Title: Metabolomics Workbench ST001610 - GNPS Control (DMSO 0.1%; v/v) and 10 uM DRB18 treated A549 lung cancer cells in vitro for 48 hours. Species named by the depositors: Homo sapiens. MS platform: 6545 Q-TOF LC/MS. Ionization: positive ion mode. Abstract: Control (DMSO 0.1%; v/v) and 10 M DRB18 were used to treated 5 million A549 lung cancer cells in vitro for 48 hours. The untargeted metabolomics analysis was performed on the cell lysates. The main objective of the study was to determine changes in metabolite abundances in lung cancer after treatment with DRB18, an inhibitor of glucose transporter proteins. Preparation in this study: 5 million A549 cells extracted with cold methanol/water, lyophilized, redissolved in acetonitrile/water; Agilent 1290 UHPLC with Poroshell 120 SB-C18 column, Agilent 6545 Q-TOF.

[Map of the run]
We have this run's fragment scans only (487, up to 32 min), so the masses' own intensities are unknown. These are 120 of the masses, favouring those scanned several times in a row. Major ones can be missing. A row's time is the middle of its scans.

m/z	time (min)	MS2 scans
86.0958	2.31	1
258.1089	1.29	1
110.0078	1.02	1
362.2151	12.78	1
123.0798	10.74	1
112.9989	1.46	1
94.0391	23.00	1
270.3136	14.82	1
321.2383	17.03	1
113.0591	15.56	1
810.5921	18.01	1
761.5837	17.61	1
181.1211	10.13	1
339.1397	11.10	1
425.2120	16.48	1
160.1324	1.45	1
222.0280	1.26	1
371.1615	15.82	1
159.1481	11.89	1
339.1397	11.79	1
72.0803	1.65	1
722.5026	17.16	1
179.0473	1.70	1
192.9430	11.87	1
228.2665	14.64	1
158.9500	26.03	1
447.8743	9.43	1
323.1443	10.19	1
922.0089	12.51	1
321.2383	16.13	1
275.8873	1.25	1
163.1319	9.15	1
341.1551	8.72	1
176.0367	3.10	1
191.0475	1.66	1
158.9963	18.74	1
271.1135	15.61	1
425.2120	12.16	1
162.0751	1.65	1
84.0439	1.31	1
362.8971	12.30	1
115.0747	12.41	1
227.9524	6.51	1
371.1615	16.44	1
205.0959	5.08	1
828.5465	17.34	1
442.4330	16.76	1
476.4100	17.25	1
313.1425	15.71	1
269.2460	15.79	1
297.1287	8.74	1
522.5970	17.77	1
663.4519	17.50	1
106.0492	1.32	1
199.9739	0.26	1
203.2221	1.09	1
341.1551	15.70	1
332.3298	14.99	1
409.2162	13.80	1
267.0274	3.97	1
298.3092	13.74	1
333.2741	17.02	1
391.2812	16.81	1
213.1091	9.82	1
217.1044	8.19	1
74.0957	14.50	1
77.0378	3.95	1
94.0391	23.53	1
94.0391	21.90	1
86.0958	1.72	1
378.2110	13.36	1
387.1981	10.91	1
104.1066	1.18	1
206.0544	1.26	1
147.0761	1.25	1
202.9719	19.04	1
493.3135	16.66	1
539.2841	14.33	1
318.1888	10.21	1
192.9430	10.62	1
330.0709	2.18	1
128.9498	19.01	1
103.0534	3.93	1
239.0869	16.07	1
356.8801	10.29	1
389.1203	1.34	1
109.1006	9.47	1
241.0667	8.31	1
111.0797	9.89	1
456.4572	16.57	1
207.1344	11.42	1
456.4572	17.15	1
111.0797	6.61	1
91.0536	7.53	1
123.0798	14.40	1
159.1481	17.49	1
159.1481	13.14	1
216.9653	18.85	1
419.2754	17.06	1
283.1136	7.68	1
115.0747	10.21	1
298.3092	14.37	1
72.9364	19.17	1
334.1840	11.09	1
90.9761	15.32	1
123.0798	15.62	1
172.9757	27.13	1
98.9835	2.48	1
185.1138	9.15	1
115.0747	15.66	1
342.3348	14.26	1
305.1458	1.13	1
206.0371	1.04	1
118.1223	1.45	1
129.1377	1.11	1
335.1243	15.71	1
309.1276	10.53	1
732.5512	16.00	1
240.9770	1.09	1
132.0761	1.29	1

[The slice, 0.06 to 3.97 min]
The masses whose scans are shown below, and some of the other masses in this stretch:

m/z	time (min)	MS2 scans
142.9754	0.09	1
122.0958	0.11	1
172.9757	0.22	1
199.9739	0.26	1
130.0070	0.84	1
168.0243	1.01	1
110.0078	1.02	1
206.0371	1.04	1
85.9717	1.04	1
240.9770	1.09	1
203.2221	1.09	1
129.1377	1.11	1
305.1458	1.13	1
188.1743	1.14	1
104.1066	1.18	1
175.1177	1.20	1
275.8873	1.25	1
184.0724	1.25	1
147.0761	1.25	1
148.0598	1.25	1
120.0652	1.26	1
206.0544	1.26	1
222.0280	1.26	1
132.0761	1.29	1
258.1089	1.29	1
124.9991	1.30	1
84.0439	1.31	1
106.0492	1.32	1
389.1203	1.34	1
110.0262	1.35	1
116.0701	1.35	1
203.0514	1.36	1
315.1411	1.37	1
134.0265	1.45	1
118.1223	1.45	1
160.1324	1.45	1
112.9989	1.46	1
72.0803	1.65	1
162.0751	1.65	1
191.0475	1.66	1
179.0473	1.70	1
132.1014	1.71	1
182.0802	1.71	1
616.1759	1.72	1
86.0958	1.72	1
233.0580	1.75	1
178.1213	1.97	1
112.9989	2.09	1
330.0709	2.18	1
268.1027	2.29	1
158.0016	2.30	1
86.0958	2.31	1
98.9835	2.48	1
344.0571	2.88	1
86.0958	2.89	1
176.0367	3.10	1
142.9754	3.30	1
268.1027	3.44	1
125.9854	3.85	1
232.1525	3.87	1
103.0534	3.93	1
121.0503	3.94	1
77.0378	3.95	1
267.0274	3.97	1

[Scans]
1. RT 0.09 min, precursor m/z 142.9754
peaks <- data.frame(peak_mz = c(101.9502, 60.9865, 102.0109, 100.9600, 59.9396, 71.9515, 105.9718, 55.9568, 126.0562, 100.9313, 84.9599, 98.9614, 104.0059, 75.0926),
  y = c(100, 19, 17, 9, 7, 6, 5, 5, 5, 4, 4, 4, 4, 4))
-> Reads as inorganic or metal-containing ion. Estimated probability 0.80.

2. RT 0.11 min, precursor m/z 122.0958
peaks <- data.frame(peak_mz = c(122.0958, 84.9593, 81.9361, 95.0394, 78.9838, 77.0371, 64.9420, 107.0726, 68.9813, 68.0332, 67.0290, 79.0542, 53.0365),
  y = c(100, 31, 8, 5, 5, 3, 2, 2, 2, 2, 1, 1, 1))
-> Best ion formula, uncertain: C8H12N+.

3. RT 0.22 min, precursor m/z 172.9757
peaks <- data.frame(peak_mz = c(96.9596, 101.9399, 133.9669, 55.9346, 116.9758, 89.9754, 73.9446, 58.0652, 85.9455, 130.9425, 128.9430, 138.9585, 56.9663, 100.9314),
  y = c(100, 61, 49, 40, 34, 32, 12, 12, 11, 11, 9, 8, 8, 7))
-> Reads as inorganic or metal-containing ion. Estimated probability 0.80.

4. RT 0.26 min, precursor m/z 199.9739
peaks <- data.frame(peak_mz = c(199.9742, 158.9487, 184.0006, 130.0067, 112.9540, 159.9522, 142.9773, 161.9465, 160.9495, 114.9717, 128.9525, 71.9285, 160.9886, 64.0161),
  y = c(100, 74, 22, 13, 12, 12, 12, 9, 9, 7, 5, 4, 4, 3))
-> Reads as inorganic or metal-containing ion. Estimated probability 0.80.

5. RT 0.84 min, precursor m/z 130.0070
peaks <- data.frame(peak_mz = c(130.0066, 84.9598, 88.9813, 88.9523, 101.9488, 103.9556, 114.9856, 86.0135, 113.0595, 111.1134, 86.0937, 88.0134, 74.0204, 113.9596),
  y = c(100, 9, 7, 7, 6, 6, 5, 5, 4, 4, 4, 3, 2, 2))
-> Unknown.

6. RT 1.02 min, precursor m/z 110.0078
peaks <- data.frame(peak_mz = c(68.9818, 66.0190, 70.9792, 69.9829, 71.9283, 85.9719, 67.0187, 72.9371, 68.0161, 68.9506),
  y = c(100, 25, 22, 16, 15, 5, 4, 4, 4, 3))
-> Reads as inorganic or metal-containing ion. Estimated probability 0.80.

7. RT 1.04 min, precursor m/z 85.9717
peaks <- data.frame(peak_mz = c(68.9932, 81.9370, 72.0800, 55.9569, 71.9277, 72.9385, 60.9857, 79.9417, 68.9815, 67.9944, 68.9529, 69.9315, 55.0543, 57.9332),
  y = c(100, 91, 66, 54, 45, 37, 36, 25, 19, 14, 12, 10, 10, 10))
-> Unknown.

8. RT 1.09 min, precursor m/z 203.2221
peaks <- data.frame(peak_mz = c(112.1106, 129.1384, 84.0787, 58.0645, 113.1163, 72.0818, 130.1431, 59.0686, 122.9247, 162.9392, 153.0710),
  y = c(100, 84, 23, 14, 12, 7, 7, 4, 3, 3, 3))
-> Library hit: Spermine; C10H26N4; [M+H]+; NCCCNCCCCNCCCN. Belongs to Organic nitrogen compounds > Organonitrogen compounds.
Fragment ions: 129.1384 C7H17N2+ (*CCCCNCCCN) | 58.0645 C3H8N+

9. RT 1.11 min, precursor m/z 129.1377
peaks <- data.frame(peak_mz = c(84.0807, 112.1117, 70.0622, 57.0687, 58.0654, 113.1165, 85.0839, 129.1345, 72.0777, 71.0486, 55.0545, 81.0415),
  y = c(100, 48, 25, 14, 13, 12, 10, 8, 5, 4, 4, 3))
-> C7H17N2+; most likely C7H16N2 as [M+H]+. No structure assigned. Estimated probability 0.81.
Fragment ions: 112.1117 C7H14N+ | 84.0807 C5H10N+ | 58.0654 C3H8N+ | 57.0687 C4H9+

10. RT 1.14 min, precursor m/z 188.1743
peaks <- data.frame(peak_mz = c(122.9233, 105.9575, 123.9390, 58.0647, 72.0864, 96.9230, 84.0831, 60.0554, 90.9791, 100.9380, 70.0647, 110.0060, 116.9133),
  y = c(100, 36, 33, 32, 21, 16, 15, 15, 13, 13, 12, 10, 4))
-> Low-mass fragments fit 70.0647 C4H8N+, 58.0647 C3H8N+.

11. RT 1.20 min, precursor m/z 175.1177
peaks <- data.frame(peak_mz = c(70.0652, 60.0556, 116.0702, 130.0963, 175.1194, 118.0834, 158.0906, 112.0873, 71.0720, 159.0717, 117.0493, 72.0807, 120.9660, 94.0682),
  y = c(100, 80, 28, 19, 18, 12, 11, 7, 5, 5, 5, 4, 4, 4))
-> Losses from the precursor: NH3 to 158.0906, CH3NO to 130.0963. Low-mass fragments fit 130.0963 C5H12N3O+, 116.0702 C5H10NO2+, 70.0652 C4H8N+. Possible markers: 70.0652 (proline immonium).

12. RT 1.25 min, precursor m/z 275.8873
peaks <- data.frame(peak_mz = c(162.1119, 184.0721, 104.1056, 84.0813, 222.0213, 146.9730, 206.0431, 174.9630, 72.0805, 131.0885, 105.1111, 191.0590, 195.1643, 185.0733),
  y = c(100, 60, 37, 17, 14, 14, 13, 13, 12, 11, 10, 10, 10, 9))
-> Low-mass fragments fit 72.0805 C4H10N+.

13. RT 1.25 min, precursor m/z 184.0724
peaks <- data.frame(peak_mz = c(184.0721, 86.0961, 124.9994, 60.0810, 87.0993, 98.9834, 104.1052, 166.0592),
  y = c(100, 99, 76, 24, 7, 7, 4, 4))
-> Level 2: Phosphocholine | C5H15NO4P | [M]+ | C[N+](C)(C)CCOP(=O)(O)O. Class: Organic nitrogen compounds > Organonitrogen compounds.
Fragment ions: 184.0721 precursor | 124.9994 C2H6O4P+ | 98.9834 H4O4P+ | 86.0961 C5H12N+ | 60.0810 C3H10N+ protonated trimethylamine

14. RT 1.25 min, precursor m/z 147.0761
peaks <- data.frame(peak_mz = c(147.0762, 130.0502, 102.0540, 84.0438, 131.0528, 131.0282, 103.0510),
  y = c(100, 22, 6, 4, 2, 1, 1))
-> [M+H]+ of C5H10N2O3, probably Glutamine, NC(=O)CCC(N)C(=O)O. Estimated probability 0.85. Class: Carboxylic acids and derivatives.
Candidates for C5H10N2O3 [M+H]+, with the chance of each: Glutamine, NC(=O)CCC(N)C(=O)O (85%) | other (15%)
Fragment ions: 147.0762 precursor | 130.0502 C5H8NO3+ | 102.0540 C4H8NO2+ | 84.0438 C4H6NO+

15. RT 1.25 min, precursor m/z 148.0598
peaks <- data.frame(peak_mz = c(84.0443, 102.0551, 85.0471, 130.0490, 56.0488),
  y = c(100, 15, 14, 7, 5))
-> Putatively glutamic acid (C5H9NO4, [M+H]+): NC(CCC(=O)O)C(=O)O. (Organic acids and derivatives / Carboxylic acids and derivatives).
Fragment ions: 130.0490 C5H8NO3+ | 102.0551 C4H8NO2+ | 84.0443 C4H6NO+ | 56.0488 C3H6N+

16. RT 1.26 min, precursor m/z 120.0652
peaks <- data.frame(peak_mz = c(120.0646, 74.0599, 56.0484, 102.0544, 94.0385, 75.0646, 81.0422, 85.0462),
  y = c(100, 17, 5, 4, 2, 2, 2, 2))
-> C4H10NO3+; most likely C4H9NO3 as [M+H]+. No structure assigned. Estimated probability 0.97. Class: Carboxylic acids and derivatives.
Candidates for C4H9NO3 [M+H]+, with the chance of each: threonine, CC(O)C(N)C(=O)O (16%) | other (84%)
Fragment ions: 120.0646 precursor | 102.0544 C4H8NO2+ | 74.0599 C3H8NO+ | 56.0484 C3H6N+

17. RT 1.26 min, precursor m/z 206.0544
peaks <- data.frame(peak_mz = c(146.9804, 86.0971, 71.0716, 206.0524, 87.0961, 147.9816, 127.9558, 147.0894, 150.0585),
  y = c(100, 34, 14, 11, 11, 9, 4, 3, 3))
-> The ion is C5H14NNaO4P+. Another ion of the same compound would help confirm this. Estimated probability 0.94.
Fragment ions: 206.0524 precursor | 146.9804 C2H5NaO4P+ | 86.0971 C5H12N+

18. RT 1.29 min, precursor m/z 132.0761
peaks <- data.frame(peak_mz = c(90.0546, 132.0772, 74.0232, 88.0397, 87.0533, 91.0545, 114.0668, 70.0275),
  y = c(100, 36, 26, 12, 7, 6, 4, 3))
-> C4H10N3O2+; most likely C4H9N3O2 as [M+H]+. No structure assigned. Estimated probability 0.99. Class: Carboxylic acids and derivatives.
Candidates for C4H9N3O2 [M+H]+, with the chance of each: Creatine, CN(CC(=O)O)C(=N)N (37%) | 2-carbamimidamidopropanoic acid, CC(NC(=N)N)C(=O)O (7%) | other (56%)
Fragment ions: 132.0772 precursor | 90.0546 C3H8NO2+ | 88.0397 C3H6NO2+ | 74.0232 C2H4NO2+

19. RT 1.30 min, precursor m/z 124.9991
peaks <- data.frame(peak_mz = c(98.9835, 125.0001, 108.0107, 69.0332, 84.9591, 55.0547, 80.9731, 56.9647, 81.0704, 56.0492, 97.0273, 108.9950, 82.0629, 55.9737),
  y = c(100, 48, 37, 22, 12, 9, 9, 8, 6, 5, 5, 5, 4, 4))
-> Unassigned.

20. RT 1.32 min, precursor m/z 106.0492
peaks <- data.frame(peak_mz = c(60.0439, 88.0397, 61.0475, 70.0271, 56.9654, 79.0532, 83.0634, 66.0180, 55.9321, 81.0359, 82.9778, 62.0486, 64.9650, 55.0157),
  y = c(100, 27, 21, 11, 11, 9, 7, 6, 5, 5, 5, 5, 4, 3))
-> Losses from the precursor: 2 H2O to 70.0271, CH2O2 to 60.0439. Low-mass fragments fit 88.0397 C3H6NO2+, 60.0439 C2H6NO+.

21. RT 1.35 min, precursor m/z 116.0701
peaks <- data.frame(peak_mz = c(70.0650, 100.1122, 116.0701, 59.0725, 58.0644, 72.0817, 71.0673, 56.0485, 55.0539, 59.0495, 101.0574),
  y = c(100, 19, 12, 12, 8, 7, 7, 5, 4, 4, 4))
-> [M+H]+ of C5H9NO2, probably Proline, O=C(O)C1CCCN1. Estimated probability 0.88. Class: Carboxylic acids and derivatives.
Candidates for C5H9NO2 [M+H]+, with the chance of each: Proline, O=C(O)C1CCCN1 (88%) | other (12%)
Fragment ions: 116.0701 precursor | 70.0650 C4H8N+ pyrrolinium (proline/pyrrolidine immonium) | 58.0644 C3H8N+ | 56.0485 C3H6N+ | 55.0539 C4H7+

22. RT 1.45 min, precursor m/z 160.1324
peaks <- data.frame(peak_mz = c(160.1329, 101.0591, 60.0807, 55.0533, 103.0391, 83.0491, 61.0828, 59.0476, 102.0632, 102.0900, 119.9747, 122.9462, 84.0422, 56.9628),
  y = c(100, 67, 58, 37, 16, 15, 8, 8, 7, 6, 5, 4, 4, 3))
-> Tentatively (2-hydroxy-4-oxopentyl)-trimethylazanium, CC(=O)CC(O)C[N+](C)(C)C (C8H18NO2, [M]+). Estimated probability 0.55. Class: Organonitrogen compounds.
Candidates, with the chance of each: (2-hydroxy-4-oxopentyl)-trimethylazanium, CC(=O)CC(O)C[N+](C)(C)C as [M]+ (55%) | 4-aminovaleric acid betaine, CC(CCC(=O)[O-])[N+](C)(C)C as [M+H]+ (4%) | other (41%)
Fragment ions: 160.1329 precursor | 102.0900 C5H12NO+ | 101.0591 C5H9O2+ | 83.0491 C5H7O+ | 60.0807 C3H10N+ | 55.0533 C4H7+

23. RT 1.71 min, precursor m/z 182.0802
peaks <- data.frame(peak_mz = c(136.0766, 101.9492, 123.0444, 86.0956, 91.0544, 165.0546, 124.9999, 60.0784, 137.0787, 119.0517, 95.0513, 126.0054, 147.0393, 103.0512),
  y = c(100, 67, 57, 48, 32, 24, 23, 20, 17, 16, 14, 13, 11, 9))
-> Low-mass fragments fit 123.0444 C7H7O2+, 91.0544 C7H7+. Possible markers: 91.0544 (benzyl or tropylium).

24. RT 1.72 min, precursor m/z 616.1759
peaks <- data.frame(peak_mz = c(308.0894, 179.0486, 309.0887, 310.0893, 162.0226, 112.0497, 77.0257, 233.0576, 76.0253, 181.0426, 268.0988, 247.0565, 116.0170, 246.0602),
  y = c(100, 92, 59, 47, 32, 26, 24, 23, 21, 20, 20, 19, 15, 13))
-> Best ion formula, uncertain: C24H34N5O10S2+. Estimated probability 0.60. Class: Carboxylic acids and derivatives.
Fragment ions: 268.0988 C13H18NO3S+ | 181.0426 C8H9N2OS+ | 116.0170 C4H6NOS+ | 112.0497 C4H6N3O+ | 77.0257 C5H3N+•

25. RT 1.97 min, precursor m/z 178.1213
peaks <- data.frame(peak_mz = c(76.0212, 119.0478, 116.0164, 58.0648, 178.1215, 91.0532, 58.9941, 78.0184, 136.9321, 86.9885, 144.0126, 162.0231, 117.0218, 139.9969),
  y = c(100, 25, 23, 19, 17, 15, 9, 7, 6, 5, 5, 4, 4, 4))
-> Losses from the precursor: C3H9N to 119.0478. Low-mass fragments fit 91.0532 C7H7+, 58.0648 C3H8N+.

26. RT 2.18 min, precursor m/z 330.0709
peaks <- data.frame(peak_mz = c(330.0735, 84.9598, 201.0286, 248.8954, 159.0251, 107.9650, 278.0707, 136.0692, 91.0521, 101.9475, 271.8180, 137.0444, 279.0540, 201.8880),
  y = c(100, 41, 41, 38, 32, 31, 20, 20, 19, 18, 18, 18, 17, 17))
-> Not annotated.

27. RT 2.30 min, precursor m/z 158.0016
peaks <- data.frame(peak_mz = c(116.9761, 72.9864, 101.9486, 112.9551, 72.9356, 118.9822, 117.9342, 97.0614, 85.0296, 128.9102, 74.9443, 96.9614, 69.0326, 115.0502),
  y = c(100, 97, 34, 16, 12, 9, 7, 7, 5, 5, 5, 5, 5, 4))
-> Reads as inorganic or metal-containing ion. Estimated probability 0.80.

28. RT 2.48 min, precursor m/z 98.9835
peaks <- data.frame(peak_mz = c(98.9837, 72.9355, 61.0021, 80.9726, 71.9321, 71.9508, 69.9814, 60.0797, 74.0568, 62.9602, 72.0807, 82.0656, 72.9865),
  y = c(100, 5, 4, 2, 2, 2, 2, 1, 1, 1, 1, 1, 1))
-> Losses from the precursor: H2O to 80.9726.

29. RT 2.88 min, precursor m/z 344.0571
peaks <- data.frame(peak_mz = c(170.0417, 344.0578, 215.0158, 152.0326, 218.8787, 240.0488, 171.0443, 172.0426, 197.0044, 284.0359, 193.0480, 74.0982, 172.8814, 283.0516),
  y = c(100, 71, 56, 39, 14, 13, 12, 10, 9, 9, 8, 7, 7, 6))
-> C11H15NNaO10+; most likely C11H15NO10 as [M+Na]+. No structure assigned. Estimated probability 0.91. Class: Carboxylic acids and derivatives.
Candidates for C11H15NO10 [M+Na]+, with the chance of each: O=C(O)CCC(NC(=O)CC(O)(CC(=O)O)C(=O)O)C(=O)O (16%) | O=C(O)CCC(NC(=O)C(O)(CC(=O)O)CC(=O)O)C(=O)O (5%) | NC(CCC(=O)OC(CC(=O)O)(CC(=O)O)C(=O)O)C(=O)O (5%) | NC(CCC(=O)O)C(=O)OC(CC(=O)O)(CC(=O)O)C(=O)O (4%) | other (70%)
Fragment ions: 344.0578 precursor | 284.0359 C9H11NNaO8+ | 215.0158 C6H8NaO7+ | 197.0044 C6H6NaO6+ | 193.0480 C10H9O4+ | 170.0417 C5H9NNaO4+

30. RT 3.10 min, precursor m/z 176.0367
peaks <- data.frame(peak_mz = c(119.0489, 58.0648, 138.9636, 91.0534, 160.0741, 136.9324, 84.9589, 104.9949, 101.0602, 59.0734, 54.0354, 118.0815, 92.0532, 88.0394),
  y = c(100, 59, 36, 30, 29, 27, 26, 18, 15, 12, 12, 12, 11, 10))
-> Low-mass fragments fit 101.0602 C5H9O2+, 88.0394 C3H6NO2+, 58.0648 C3H8N+.

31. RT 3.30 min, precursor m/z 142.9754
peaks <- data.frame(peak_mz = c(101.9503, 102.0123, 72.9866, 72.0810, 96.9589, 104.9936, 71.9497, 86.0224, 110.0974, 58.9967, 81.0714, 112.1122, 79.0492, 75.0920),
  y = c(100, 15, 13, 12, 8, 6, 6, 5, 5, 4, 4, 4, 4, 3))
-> Reads as inorganic or metal-containing ion. Estimated probability 0.80.

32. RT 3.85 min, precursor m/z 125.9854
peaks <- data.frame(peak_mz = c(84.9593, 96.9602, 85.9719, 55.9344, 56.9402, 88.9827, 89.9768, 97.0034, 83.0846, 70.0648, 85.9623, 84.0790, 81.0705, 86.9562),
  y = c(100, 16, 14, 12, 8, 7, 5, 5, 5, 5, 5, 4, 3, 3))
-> Reads as inorganic or metal-containing ion. Estimated probability 0.80.

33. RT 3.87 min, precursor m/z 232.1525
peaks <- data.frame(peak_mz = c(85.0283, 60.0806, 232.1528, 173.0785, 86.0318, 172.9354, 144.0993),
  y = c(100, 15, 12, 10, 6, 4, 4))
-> Low-mass fragments fit 85.0283 C4H5O2+, 60.0806 C3H10N+. Possible markers: 85.0283 (the acylcarnitine marker).

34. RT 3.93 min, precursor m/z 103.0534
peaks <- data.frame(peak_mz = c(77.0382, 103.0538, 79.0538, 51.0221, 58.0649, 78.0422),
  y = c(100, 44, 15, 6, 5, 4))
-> Low-mass fragments fit 77.0382 C6H5+, 51.0221 C4H3+.

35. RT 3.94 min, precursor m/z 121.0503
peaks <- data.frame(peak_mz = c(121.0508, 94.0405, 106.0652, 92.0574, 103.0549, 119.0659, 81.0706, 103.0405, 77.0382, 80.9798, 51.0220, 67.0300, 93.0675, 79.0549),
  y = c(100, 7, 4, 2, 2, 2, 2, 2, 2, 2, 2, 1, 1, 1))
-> Low-mass fragments fit 77.0382 C6H5+, 51.0220 C4H3+.

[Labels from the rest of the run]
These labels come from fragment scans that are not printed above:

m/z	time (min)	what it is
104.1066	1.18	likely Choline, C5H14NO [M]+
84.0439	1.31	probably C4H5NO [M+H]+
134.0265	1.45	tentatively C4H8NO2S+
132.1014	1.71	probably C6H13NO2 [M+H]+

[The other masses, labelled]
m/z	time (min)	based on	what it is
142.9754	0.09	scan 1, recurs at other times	probably an inorganic or metal-containing ion (perhaps background, or a peak's tail)
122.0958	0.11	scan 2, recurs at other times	tentatively C8H12N+ (perhaps background, or a peak's tail)
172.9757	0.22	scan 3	probably an inorganic or metal-containing ion
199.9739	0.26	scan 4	probably an inorganic or metal-containing ion
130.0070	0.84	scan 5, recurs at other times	unknown (perhaps background, or a peak's tail)
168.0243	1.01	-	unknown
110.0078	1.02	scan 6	probably an inorganic or metal-containing ion
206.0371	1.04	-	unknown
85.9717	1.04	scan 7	unknown
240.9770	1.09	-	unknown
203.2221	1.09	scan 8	putatively Spermine, C10H26N4 [M+H]+
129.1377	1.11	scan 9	probably C7H16N2 [M+H]+
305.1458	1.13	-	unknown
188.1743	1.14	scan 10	unknown
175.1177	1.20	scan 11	unknown
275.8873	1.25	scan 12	unknown
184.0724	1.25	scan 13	putatively Phosphocholine, C5H15NO4P [M]+
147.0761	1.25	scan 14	likely Glutamine, C5H10N2O3 [M+H]+
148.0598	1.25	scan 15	putatively glutamic acid, C5H9NO4 [M+H]+
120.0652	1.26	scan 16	probably C4H9NO3 [M+H]+
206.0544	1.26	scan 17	probably C5H14NNaO4P+
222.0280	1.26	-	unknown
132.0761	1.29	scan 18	probably C4H9N3O2 [M+H]+
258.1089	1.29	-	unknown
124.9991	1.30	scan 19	unknown
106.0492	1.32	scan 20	unknown
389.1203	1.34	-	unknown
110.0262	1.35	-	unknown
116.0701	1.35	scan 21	likely Proline, C5H9NO2 [M+H]+
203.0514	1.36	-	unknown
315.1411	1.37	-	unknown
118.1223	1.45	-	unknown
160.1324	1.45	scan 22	tentatively (2-hydroxy-4-oxopentyl)-trimethylazanium, C8H18NO2 [M]+
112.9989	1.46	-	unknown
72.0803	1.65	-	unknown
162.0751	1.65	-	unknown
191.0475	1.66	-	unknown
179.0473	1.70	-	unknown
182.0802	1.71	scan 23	unknown
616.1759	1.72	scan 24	tentatively C24H34N5O10S2+
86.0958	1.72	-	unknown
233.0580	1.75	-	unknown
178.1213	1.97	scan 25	unknown
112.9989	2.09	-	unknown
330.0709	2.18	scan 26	unknown
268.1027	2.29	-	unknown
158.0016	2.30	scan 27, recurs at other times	probably an inorganic or metal-containing ion (perhaps background, or a peak's tail)
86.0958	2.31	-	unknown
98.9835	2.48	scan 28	unknown
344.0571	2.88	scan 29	probably C11H15NO10 [M+Na]+
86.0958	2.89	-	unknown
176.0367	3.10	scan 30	unknown
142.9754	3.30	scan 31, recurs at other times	probably an inorganic or metal-containing ion (perhaps background, or a peak's tail)
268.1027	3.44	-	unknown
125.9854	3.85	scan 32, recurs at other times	probably an inorganic or metal-containing ion (perhaps background, or a peak's tail)
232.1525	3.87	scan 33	unknown
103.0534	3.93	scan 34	unknown
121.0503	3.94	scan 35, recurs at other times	unknown (perhaps background, or a peak's tail)
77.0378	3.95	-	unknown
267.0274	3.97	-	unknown